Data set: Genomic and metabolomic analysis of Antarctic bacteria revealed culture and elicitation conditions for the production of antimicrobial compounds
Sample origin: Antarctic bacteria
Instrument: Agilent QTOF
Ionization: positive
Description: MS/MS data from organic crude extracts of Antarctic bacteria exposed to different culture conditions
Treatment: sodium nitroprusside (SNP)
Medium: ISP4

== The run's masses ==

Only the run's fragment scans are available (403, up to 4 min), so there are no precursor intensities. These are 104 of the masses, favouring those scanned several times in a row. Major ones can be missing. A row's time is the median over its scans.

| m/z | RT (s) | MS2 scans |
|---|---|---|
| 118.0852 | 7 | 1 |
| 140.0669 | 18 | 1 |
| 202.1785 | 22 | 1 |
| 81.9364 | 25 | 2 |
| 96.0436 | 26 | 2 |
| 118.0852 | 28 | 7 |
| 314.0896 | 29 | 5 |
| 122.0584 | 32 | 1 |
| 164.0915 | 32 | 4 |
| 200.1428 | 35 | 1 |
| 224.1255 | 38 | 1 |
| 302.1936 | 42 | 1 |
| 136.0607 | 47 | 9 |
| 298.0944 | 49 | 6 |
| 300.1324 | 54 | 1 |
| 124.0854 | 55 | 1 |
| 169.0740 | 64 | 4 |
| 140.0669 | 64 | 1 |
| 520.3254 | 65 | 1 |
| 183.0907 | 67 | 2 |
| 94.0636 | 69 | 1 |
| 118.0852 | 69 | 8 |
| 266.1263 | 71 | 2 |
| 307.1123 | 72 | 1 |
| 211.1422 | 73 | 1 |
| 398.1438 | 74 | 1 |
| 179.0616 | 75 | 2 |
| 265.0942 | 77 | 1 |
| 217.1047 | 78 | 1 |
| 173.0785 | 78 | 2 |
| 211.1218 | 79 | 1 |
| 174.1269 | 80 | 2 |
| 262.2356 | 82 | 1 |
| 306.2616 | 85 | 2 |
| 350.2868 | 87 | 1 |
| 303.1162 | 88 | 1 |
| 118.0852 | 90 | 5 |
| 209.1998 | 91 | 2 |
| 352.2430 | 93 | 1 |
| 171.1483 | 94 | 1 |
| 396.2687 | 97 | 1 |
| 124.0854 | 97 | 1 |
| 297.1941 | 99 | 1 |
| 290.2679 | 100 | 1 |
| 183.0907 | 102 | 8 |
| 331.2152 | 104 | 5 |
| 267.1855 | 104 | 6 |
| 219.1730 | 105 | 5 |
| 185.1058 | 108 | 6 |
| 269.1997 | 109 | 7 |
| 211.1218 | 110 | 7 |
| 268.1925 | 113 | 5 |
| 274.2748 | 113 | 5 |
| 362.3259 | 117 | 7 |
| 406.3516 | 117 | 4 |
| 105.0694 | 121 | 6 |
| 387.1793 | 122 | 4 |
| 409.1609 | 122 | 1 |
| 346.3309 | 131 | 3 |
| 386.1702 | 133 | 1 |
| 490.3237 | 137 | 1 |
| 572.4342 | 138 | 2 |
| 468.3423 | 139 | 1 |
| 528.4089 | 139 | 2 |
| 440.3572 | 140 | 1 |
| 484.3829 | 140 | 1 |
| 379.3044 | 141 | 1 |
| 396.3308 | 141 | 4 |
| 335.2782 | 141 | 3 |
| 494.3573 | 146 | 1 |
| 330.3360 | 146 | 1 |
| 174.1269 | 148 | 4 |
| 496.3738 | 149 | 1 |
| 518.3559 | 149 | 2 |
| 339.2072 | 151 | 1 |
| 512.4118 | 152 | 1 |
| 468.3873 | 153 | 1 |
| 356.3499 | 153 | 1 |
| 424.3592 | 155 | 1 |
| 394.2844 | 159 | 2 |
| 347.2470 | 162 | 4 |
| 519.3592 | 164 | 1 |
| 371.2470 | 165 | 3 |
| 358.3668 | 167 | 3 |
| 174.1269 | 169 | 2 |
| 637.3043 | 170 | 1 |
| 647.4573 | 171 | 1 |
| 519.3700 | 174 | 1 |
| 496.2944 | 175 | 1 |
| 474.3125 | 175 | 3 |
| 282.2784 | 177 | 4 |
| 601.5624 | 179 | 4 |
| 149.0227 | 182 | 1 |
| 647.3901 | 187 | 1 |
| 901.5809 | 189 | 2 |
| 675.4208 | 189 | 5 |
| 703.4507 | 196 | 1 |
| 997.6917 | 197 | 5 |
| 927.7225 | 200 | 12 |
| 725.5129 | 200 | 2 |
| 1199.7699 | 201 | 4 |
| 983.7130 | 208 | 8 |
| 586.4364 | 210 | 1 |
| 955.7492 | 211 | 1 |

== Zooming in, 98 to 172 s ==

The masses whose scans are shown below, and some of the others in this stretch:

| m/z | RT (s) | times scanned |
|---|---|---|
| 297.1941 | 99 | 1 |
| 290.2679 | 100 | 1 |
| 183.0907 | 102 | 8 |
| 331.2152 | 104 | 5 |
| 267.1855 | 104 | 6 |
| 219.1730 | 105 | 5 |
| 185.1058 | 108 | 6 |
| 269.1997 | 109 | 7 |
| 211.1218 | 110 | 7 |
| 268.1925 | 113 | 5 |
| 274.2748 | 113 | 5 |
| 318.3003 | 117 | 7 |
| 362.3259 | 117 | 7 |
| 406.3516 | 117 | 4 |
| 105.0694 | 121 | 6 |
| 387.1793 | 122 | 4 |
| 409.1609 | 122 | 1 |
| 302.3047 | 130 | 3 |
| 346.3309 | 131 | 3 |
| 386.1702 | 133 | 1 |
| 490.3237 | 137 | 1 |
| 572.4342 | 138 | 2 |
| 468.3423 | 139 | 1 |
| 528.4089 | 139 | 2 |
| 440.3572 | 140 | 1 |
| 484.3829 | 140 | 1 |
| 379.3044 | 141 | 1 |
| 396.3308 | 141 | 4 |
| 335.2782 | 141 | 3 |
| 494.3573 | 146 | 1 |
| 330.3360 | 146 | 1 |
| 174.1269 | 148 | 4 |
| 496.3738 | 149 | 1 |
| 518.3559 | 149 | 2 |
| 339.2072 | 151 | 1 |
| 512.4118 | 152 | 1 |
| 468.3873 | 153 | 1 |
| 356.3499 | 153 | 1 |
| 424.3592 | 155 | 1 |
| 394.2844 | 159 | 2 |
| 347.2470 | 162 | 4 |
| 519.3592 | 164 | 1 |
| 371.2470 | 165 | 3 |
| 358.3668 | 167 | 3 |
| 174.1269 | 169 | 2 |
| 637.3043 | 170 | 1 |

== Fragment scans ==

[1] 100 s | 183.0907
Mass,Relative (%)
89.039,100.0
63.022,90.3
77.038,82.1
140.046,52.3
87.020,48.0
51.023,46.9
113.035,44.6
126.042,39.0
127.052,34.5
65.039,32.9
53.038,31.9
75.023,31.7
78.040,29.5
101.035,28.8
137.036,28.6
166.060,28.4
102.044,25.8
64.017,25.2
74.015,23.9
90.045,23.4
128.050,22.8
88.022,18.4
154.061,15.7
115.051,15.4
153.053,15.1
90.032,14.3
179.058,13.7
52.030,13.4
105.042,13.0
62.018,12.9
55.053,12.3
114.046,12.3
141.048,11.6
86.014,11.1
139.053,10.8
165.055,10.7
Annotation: Likely formula C12H10N2 ([M+H]+, ion C12H11N2+).
Possible structures for C12H10N2 [M+H]+ (probability): 5,10-dihydrophenazine, c1ccc2c(c1)Nc1ccccc1N2 0.07 | 9H-carbazol-3-amine, Nc1ccc2[nH]c3ccccc3c2c1 0.05 | none of these 0.88
Peaks: 51.023 C4H3+ | 53.038 C4H5+ | 55.053 C4H7+ | 63.022 C5H3+ | 64.017 C4H2N+ | 65.039 C5H5+ | 77.038 C6H5+ | 89.039 C7H5+ loss of C5H6N2 | 90.032 C6H4N+ loss of C6H7N | 128.050 C9H6N+ loss of C3H5N | 139.053 C11H7+ loss of CH4N2

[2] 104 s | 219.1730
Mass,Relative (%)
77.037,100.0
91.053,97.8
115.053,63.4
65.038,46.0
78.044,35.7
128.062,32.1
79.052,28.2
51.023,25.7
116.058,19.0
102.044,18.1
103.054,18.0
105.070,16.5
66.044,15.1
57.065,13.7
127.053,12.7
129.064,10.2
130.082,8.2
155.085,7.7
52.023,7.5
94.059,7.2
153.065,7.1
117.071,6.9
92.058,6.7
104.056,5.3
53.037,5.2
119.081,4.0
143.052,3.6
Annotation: Composition C15H23O+; not identified further.
Peaks: 51.023 C4H3+ | 65.038 C5H5+ | 77.037 C6H5+ | 79.052 C6H7+ | 91.053 C7H7+ | 103.054 C8H7+ | 105.070 C8H9+ | 115.053 C9H7+ | 117.071 C9H9+

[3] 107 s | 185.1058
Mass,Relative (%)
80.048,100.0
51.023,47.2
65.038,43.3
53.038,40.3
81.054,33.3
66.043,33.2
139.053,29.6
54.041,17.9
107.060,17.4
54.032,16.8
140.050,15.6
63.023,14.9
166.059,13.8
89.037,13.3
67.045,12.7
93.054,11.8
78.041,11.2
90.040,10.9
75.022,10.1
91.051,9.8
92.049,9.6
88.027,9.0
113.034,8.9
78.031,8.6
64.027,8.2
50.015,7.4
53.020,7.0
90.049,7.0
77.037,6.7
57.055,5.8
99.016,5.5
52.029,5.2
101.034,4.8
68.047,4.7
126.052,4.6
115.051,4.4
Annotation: Likely formula C12H12N2 ([M+H]+, ion C12H13N2+).
Peaks: 51.023 C4H3+ | 53.038 C4H5+ | 63.023 C5H3+ | 65.038 C5H5+ | 80.048 C5H6N+ | 89.037 C7H5+ loss of C5H8N2 | 92.049 C6H6N+ loss of C6H7N | 107.060 C6H7N2+ loss of C6H6 | 139.053 C11H7+ loss of CH6N2 | 140.050 C10H6N+ loss of C2H7N

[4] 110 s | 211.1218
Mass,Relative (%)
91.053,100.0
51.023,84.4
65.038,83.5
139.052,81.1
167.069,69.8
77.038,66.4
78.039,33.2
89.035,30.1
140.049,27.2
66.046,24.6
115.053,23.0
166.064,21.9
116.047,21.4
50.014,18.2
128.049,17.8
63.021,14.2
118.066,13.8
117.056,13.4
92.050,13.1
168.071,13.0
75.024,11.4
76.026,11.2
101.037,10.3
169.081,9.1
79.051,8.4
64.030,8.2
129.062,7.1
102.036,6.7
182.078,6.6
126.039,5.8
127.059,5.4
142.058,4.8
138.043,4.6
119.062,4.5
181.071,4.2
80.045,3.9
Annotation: Likely formula C14H14N2 ([M+H]+, ion C14H15N2+).
Possible structures for C14H14N2 [M+H]+ (probability): N,N-diphenylaziridin-1-amine, c1ccc(N(c2ccccc2)N2CC2)cc1 0.07 | 2-ethenyl-1,1-diphenylhydrazine, C=CNN(c1ccccc1)c1ccccc1 0.05 | none of these 0.88
Peaks: 51.023 C4H3+ | 65.038 C5H5+ | 77.038 C6H5+ | 91.053 C7H7+ | 92.050 C6H6N+ | 101.037 C8H5+ | 115.053 C9H7+ loss of C5H8N2 | 118.066 C8H8N+ loss of C6H7N | 128.049 C9H6N+ loss of C5H9N | 140.049 C10H6N+ loss of C4H9N | 166.064 C12H8N+ loss of C2H7N

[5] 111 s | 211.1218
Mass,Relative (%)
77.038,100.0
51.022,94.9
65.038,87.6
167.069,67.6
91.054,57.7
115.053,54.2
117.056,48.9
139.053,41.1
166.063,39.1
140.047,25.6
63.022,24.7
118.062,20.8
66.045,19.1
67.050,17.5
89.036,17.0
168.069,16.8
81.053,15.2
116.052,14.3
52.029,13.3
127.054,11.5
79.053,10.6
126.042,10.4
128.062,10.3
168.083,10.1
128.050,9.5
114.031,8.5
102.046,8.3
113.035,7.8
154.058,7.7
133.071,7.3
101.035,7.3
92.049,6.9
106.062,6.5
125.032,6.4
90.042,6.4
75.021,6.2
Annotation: Likely formula C14H14N2 ([M+H]+, ion C14H15N2+).
Possible structures for C14H14N2 [M+H]+ (probability): N,N-diphenylaziridin-1-amine, c1ccc(N(c2ccccc2)N2CC2)cc1 0.07 | 2-ethenyl-1,1-diphenylhydrazine, C=CNN(c1ccccc1)c1ccccc1 0.05 | none of these 0.88
Peaks: 51.022 C4H3+ | 63.022 C5H3+ | 65.038 C5H5+ | 77.038 C6H5+ | 79.053 C6H7+ | 91.054 C7H7+ | 92.049 C6H6N+ | 115.053 C9H7+ loss of C5H8N2 | 127.054 C10H7+ loss of C4H8N2 | 128.050 C9H6N+ loss of C5H9N | 139.053 C11H7+ loss of C3H8N2

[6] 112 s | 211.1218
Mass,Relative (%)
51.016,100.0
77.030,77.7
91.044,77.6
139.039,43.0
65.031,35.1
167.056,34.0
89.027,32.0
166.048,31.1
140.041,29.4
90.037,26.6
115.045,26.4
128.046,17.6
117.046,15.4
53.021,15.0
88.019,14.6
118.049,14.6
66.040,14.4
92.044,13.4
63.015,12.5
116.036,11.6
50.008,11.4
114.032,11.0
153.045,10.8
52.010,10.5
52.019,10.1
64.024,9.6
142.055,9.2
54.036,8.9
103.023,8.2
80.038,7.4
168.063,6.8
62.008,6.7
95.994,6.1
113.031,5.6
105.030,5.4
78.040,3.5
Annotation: Composition C14H15N2+; not identified further. A better scan would help confirm this. Much of the strong signal is not assigned to this ion.

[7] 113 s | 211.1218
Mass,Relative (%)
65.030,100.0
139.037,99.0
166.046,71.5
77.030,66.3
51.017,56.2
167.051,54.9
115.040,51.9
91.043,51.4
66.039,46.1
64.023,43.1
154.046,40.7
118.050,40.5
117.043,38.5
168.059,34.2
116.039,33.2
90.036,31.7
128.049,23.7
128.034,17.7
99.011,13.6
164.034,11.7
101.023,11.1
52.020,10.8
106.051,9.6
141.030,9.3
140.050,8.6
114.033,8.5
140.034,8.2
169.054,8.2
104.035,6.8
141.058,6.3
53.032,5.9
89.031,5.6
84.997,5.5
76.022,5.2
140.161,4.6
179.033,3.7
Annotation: Ion formula probably C14H15N2+. A better scan would help confirm this. Much of the strong signal is not assigned to this ion.

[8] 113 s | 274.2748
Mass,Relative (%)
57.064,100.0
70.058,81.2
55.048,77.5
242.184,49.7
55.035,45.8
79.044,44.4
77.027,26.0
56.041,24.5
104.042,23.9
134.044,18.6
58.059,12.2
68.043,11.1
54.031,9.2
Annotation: Ion formula probably C16H36NO2+. A better scan would help confirm this. Much of the strong signal is not assigned to this ion.

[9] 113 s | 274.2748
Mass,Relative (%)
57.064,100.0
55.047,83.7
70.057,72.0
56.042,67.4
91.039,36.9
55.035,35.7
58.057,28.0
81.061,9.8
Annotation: Ion formula probably C16H36NO2+. A better scan would help confirm this. Much of the strong signal is not assigned to this ion.

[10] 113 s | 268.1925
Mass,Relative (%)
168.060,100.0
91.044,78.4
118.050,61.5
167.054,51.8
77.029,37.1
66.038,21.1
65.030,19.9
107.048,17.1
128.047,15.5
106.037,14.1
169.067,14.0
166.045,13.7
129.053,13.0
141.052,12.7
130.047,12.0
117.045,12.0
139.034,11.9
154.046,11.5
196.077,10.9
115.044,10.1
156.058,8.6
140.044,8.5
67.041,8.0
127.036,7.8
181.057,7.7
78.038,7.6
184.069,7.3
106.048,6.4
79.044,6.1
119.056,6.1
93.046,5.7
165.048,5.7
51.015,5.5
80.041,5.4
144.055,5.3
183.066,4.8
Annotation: No formula scored well. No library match.

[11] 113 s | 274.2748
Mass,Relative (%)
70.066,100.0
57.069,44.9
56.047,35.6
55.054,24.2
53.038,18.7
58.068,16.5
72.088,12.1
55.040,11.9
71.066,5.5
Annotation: [M+H]+ of C16H35NO2; probably Lauryldiethanolamine, CCCCCCCCCCCCN(CCO)CCO or a near isomer.
Peaks: 53.038 C4H5+ | 55.054 C4H7+ | 57.069 C4H9+ | 70.066 C4H8N+

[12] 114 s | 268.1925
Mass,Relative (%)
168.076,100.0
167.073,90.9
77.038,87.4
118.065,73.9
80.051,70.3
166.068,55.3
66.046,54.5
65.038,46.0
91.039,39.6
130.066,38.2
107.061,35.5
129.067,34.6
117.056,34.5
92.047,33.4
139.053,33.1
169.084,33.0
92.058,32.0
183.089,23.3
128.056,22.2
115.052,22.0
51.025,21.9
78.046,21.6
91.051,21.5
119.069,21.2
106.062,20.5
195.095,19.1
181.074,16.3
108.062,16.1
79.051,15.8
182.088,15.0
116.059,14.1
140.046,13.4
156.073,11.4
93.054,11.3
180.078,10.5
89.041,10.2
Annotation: Low-mass fragments fit 93.054 C3H9O3+. No formula scored well. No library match.

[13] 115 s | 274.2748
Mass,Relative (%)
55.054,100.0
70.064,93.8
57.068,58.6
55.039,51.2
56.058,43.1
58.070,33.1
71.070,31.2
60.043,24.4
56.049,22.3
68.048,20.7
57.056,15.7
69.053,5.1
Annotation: [M+H]+ of C16H35NO2; probably Lauryldiethanolamine, CCCCCCCCCCCCN(CCO)CCO or a near isomer. Likely class: Organonitrogen compounds.
Peaks: 55.054 C4H7+ | 56.049 C3H6N+ | 57.068 C4H9+ | 60.043 C2H6NO+ | 68.048 C4H6N+ | 70.064 C4H8N+

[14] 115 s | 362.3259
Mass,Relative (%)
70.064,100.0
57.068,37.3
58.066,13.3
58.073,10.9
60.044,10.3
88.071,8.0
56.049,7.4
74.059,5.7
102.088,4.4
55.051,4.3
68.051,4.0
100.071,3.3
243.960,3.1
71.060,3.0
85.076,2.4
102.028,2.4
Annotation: Likely formula C20H43NO4 ([M+H]+, ion C20H44NO4+).
Peaks: 56.049 C3H6N+ | 58.066 C3H8N+ | 60.044 C2H6NO+ | 68.051 C4H6N+ | 70.064 C4H8N+ | 74.059 C3H8NO+

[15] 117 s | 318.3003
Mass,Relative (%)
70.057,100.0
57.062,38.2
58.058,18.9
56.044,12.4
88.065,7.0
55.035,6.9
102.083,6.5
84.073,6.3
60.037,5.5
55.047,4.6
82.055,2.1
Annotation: Ion formula probably C18H40NO3+. A better scan would help confirm this. Much of the strong signal is not assigned to this ion.

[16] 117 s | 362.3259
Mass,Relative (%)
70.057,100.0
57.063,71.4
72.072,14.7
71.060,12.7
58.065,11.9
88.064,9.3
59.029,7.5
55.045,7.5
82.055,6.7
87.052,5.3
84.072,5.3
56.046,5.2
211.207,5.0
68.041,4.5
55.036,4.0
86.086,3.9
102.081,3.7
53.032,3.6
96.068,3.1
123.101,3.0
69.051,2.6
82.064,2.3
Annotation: Composition C20H44NO4+; not identified further. A better scan would help confirm this. Much of the strong signal is not assigned to this ion.

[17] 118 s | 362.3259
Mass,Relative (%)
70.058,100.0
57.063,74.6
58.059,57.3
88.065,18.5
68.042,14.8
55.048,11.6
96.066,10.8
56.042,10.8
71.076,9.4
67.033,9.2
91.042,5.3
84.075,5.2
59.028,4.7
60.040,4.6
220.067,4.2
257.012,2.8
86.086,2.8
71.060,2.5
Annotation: Ion formula probably C20H44NO4+. A better scan would help confirm this. Much of the strong signal is not assigned to this ion.

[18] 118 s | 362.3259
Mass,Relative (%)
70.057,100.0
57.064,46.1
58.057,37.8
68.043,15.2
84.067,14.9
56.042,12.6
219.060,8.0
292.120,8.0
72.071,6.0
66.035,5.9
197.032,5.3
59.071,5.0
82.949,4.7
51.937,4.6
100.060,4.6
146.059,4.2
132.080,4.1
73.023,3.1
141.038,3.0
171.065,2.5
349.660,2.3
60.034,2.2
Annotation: Ion formula probably C20H44NO4+. A better scan would help confirm this. Much of the strong signal is not assigned to this ion.

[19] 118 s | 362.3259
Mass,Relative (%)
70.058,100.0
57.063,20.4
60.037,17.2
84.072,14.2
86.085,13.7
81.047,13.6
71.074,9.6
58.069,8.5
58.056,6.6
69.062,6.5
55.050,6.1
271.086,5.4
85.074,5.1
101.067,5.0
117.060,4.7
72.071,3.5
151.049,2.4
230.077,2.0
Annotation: Composition C20H44NO4+; not identified further. A better scan would help confirm this. Much of the strong signal is not assigned to this ion.

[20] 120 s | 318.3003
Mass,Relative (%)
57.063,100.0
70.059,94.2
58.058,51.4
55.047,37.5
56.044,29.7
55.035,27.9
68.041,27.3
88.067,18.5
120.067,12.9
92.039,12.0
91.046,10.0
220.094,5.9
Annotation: Ion formula probably C18H40NO3+. A better scan would help confirm this. Much of the strong signal is not assigned to this ion.

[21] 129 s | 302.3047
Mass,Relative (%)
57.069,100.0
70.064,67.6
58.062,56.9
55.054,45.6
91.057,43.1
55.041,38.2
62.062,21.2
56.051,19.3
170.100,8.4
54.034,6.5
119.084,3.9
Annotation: Likely formula C18H39NO2 ([M+H]+, ion C18H40NO2+).
Peaks: 54.034 C3H4N+ | 55.054 C4H7+ | 56.051 C3H6N+ | 57.069 C4H9+ | 70.064 C4H8N+

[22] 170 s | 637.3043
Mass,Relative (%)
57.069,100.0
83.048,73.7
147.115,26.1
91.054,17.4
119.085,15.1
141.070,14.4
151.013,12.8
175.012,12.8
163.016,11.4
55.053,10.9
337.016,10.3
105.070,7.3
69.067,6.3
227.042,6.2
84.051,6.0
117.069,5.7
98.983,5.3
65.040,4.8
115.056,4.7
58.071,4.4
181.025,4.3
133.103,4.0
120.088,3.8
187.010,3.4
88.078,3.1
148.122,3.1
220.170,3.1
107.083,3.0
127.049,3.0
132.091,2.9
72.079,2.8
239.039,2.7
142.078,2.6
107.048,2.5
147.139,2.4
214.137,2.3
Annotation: Formula C23H46N6O13 ([M+Na]+), rings plus double bonds: 4. No structure assigned.
Peaks: 55.053 C4H7+ | 57.069 C4H9+ | 65.040 C5H5+ | 83.048 C5H7O+ | 91.054 C7H7+ | 105.070 C8H9+ | 119.085 C9H11+ | 141.070 C11H9+

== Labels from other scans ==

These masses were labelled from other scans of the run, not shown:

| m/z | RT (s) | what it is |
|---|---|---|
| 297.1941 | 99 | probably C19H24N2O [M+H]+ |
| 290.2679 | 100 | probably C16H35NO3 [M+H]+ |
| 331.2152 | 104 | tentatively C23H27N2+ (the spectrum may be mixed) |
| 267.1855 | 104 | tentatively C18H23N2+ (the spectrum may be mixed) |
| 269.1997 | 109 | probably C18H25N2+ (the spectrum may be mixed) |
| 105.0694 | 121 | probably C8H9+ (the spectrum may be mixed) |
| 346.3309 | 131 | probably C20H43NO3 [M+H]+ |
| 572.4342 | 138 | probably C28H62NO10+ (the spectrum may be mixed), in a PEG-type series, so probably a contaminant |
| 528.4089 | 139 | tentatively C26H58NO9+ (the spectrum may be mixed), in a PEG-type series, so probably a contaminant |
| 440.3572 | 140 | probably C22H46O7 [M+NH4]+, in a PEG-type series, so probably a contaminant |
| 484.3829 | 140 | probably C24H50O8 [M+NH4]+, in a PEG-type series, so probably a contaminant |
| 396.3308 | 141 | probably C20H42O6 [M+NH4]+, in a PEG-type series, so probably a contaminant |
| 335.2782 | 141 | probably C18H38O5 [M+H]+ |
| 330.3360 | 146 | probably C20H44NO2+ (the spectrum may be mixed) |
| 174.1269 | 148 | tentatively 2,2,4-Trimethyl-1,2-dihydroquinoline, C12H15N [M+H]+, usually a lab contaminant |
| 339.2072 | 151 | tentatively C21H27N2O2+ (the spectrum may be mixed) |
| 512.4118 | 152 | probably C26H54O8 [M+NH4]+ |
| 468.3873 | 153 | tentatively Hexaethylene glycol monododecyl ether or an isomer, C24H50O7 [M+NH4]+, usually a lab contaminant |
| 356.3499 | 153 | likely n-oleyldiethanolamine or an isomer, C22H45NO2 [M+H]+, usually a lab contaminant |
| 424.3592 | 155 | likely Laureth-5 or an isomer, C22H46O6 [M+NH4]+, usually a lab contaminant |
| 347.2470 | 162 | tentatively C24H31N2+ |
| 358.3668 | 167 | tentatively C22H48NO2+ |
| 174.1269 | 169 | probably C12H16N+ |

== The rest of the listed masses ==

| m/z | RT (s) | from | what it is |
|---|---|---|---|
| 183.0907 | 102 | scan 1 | probably C12H10N2 [M+H]+ |
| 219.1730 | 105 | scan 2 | C15H23O+ |
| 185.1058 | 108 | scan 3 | probably C12H12N2 [M+H]+ |
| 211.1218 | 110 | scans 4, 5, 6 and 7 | probably C14H14N2 [M+H]+ |
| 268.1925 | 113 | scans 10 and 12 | not assigned |
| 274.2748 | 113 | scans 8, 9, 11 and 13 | likely Lauryldiethanolamine or an isomer, C16H35NO2 [M+H]+, usually a lab contaminant |
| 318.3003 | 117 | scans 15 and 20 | tentatively C18H40NO3+ (the spectrum may be mixed) |
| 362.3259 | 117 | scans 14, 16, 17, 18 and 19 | probably C20H43NO4 [M+H]+ |
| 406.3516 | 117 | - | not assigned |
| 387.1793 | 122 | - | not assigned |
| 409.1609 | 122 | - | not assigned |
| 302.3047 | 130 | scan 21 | probably C18H39NO2 [M+H]+ |
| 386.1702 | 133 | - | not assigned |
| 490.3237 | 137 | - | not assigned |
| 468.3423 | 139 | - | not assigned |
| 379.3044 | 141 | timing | probably [M+H]+ of the molecule that gives 396.3308 (C20H42O6), in a PEG-type series, so probably a contaminant |
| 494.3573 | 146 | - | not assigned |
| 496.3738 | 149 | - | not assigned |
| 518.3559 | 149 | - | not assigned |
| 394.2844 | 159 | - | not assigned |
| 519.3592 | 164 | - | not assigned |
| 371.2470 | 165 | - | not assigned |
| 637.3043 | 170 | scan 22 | probably C23H46N6O13 [M+Na]+ |

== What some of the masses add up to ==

- At 141 s, 2 masses probably come from one molecule, C20H42O6, in a PEG-type series, so probably a contaminant: 396.3308 [M+NH4]+ and 379.3044 [M+H]+.